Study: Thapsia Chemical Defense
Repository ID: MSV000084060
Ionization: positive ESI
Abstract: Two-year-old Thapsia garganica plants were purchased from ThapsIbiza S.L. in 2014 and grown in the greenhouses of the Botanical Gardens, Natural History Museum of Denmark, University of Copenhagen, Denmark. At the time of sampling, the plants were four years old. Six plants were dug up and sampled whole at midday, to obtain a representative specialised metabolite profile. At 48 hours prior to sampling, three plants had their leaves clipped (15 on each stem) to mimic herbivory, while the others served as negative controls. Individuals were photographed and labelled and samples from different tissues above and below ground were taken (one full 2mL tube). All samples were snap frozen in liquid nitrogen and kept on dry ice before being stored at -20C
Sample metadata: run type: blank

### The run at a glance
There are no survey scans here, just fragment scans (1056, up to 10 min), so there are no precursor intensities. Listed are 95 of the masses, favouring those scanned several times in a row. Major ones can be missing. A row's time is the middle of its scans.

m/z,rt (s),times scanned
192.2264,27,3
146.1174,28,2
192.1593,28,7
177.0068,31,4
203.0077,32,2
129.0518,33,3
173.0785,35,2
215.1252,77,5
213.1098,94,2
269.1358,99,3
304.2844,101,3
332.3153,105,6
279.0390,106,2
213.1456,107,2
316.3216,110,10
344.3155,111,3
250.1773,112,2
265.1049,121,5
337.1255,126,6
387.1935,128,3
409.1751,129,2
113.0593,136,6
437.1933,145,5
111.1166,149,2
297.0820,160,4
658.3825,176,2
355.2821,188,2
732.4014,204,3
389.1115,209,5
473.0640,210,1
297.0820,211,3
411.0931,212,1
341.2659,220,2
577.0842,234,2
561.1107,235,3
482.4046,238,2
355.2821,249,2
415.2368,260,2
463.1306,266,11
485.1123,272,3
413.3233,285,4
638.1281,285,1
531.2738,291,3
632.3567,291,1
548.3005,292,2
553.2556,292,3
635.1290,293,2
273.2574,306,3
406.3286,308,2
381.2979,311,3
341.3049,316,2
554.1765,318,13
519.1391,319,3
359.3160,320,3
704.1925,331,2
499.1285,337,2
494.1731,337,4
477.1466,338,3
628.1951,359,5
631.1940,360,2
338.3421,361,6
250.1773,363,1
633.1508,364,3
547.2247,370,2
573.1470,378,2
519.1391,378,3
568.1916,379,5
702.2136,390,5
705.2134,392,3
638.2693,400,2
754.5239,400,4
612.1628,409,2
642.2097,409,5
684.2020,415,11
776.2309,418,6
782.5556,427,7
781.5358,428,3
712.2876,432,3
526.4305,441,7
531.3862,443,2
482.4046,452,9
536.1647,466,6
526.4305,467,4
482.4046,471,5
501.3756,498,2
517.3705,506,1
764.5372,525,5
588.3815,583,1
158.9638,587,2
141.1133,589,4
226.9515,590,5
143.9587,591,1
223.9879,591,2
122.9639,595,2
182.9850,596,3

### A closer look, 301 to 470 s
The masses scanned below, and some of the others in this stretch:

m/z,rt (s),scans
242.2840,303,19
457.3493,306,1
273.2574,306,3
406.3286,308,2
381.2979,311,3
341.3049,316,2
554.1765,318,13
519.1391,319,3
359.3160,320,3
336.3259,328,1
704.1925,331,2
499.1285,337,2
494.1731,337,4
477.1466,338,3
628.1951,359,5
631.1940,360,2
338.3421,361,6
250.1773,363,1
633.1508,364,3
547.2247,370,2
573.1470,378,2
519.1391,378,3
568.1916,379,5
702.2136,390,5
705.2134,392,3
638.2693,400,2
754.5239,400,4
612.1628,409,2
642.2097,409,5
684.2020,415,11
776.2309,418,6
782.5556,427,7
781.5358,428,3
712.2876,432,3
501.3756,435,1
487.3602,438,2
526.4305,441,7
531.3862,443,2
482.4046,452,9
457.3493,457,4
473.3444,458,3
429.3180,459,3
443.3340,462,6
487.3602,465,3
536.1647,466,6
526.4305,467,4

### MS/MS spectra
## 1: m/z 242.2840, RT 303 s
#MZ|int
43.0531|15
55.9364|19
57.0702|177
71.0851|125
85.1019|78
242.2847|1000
The ion is C16H36N+. Class: Organonitrogen compounds.
Peak assignments:
242.2847: C16H36N+ precursor
85.1019: C6H13+ loss of C10H23N
71.0851: C5H11+ loss of C11H25N
57.0702: C4H9+ loss of C12H27N
43.0531: C3H7+ loss of C13H29N

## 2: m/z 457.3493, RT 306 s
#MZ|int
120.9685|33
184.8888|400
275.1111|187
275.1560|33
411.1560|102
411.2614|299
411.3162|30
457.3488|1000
Ion formula probably C26H49O6+. This scan alone may not settle the call.

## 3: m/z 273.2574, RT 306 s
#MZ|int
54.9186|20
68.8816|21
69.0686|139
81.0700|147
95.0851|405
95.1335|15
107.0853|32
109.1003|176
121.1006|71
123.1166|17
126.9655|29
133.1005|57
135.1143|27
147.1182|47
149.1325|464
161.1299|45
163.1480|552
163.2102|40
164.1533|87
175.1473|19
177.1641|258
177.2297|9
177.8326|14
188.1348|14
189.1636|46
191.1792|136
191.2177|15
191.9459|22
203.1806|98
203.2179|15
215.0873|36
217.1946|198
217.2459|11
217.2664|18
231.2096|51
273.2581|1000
The ion is C20H33+.
Peak assignments:
273.2581: C20H33+ precursor
231.2096: C17H27+ loss of C3H6
217.1946: C16H25+ loss of C4H8
191.1792: C14H23+ loss of C6H10
189.1636: C14H21+ loss of C6H12
177.1641: C13H21+ loss of C7H12
163.1480: C12H19+ loss of C8H14
149.1325: C11H17+ loss of C9H16
133.1005: C10H13+ loss of C10H20
121.1006: C9H13+ loss of C11H20
109.1003: C8H13+ loss of C12H20
107.0853: C8H11+ loss of C12H22
95.0851: C7H11+ loss of C13H22
81.0700: C6H9+ loss of C14H24
69.0686: C5H9+

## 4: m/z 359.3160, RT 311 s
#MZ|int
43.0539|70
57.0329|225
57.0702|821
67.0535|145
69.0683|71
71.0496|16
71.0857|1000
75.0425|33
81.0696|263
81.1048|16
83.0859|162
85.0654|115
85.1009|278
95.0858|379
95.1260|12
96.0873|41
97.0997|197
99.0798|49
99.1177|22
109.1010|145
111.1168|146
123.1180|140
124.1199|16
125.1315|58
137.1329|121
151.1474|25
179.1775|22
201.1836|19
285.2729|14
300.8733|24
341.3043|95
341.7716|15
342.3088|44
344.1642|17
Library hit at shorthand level: MG 18:0 | C21H42O4 | [M+H]+. Class: monoacylglycerol.
Peak assignments:
341.3043: C21H41O3+ loss of H2O
151.1474: C11H19+
137.1329: C10H17+
111.1168: C8H15+
109.1010: C8H13+
99.1177: C7H15+
99.0798: C6H11O+
97.0997: C7H13+
95.0858: C7H11+
85.1009: C6H13+
85.0654: C5H9O+
83.0859: C6H11+
81.0696: C6H9+
71.0857: C5H11+
71.0496: C4H7O+
67.0535: C5H7+
57.0702: C4H9+
57.0329: C3H5O+

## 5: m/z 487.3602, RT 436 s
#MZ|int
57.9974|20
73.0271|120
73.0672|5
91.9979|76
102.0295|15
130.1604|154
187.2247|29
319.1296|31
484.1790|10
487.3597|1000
Ion formula probably C25H52NaO7+. This scan alone may not settle the call.

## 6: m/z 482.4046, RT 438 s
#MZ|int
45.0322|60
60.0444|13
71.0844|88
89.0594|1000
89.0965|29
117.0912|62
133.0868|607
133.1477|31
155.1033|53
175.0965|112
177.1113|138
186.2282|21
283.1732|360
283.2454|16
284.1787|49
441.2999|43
C25H56NO7+; most likely C25H52O7 as [M+NH4]+. No structure assigned. Class: Organooxygen compounds.
Peak assignments:
283.1732: C12H27O7+ loss of C13H29N
175.0965: C8H15O4+
117.0912: C6H13O2+
71.0844: C5H11+
45.0322: C2H5O+
Possible structures for C25H52O7 [M+NH4]+ (probability):
CCCCCCCCCCCCCOCCOCCOCCOCCOCCOCCO: 0.28
CCCCCCCCCCCC(C)OCCOCCOCCOCCOCCOCCO (in silico): 0.06
none of these: 0.66

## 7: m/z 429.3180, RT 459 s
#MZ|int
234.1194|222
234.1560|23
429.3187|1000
Ion formula probably C22H46NaO6+. This scan alone may not settle the call.

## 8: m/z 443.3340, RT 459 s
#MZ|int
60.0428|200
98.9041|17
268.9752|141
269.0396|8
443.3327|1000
Ion formula probably C23H48NaO6+. This scan alone may not settle the call.

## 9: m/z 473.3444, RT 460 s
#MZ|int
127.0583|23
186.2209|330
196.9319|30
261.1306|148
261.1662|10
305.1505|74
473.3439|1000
Ion formula probably C24H50NaO7+. This scan alone may not settle the call.

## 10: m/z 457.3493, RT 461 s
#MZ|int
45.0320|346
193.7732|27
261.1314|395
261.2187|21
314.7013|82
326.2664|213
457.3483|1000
The ion is C24H50NaO6+. This scan alone may not settle the call.

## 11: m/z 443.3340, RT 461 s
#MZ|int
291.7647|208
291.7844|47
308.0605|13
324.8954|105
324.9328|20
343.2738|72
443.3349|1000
Ion formula probably C23H48NaO6+. This scan alone may not settle the call.

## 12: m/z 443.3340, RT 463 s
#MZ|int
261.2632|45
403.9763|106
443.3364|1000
Ion formula probably C23H48NaO6+. This scan alone may not settle the call.

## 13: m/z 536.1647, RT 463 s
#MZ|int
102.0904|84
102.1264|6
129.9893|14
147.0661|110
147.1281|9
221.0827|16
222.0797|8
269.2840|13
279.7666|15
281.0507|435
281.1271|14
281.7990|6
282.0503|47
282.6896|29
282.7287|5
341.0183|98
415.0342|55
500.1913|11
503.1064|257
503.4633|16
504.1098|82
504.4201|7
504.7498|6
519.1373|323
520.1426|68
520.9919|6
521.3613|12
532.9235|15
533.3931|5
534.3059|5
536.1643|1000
Reads as siloxane background ion.

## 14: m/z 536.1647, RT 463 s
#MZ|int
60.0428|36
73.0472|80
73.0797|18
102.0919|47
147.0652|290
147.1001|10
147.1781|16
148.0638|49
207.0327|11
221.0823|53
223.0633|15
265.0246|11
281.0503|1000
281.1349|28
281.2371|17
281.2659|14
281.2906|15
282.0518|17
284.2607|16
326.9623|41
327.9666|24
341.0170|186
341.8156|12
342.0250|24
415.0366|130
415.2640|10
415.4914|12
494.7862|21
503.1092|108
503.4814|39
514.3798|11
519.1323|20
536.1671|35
Reads as siloxane background ion.

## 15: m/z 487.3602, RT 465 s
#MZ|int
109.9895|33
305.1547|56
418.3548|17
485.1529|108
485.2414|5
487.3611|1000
Ion formula probably C25H52NaO7+. This scan alone may not settle the call.

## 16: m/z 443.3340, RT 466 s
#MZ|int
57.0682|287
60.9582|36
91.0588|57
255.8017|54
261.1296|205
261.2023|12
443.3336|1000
Ion formula probably C23H48NaO6+. This scan alone may not settle the call.

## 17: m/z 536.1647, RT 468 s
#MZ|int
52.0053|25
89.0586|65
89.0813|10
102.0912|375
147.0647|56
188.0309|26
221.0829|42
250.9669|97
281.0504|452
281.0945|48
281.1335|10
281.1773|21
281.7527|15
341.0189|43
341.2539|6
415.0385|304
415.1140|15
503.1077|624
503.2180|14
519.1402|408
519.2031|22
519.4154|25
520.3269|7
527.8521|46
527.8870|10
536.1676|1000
Reads as siloxane background ion.

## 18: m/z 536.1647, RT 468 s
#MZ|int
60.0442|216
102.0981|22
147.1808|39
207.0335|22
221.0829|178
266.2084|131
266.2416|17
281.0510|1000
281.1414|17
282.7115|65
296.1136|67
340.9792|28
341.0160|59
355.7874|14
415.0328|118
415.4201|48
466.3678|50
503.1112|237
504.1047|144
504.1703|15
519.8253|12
Reads as siloxane background ion. This scan alone may not settle the call.

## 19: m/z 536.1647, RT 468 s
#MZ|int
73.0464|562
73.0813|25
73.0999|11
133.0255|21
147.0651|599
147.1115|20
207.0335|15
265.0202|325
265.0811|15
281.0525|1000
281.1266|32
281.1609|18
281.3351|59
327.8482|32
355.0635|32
Reads as siloxane background ion.

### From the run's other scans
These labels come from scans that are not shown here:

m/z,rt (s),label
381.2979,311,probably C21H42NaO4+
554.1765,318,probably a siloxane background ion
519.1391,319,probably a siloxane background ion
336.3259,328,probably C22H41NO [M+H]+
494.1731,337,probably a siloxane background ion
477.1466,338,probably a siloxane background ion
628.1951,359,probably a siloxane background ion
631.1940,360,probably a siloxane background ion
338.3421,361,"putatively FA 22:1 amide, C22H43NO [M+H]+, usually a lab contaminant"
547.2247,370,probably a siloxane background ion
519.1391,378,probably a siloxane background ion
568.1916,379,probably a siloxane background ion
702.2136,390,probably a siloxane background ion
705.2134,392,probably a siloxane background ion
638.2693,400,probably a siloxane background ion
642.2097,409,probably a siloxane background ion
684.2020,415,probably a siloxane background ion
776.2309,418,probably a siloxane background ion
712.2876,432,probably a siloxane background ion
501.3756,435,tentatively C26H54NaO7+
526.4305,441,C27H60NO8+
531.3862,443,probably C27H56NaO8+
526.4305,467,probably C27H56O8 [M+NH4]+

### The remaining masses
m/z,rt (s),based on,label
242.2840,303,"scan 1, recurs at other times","C16H36N+ (perhaps background, or a peak's tail)"
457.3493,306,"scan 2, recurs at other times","tentatively C26H49O6+ (perhaps background, or a peak's tail)"
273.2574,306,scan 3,C20H33+
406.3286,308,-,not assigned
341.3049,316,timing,probably [M+H-H2O]+ of the molecule that gives 359.3160 (putatively MG 18:0)
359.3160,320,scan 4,"putatively MG 18:0, C21H42O4 [M+H]+"
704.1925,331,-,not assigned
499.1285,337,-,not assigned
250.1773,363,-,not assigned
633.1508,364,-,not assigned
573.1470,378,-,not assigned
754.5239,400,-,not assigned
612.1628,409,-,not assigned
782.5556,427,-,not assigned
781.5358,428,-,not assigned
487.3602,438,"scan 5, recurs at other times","tentatively C25H52NaO7+ (perhaps background, or a peak's tail)"
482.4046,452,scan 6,probably C25H52O7 [M+NH4]+
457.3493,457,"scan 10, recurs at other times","probably C24H50NaO6+ (perhaps background, or a peak's tail)"
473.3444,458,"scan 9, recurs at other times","tentatively C24H50NaO7+ (perhaps background, or a peak's tail)"
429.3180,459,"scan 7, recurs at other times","tentatively C22H46NaO6+ (perhaps background, or a peak's tail)"
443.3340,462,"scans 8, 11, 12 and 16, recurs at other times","tentatively C23H48NaO6+ (perhaps background, or a peak's tail)"
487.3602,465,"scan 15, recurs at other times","tentatively C25H52NaO7+ (perhaps background, or a peak's tail)"
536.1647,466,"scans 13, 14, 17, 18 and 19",probably a siloxane background ion

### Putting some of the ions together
- At 320 s, 2 masses probably come from one molecule, putatively MG 18:0 (C21H42O4): 359.3160 [M+H]+ and 341.3049 [M+H-H2O]+.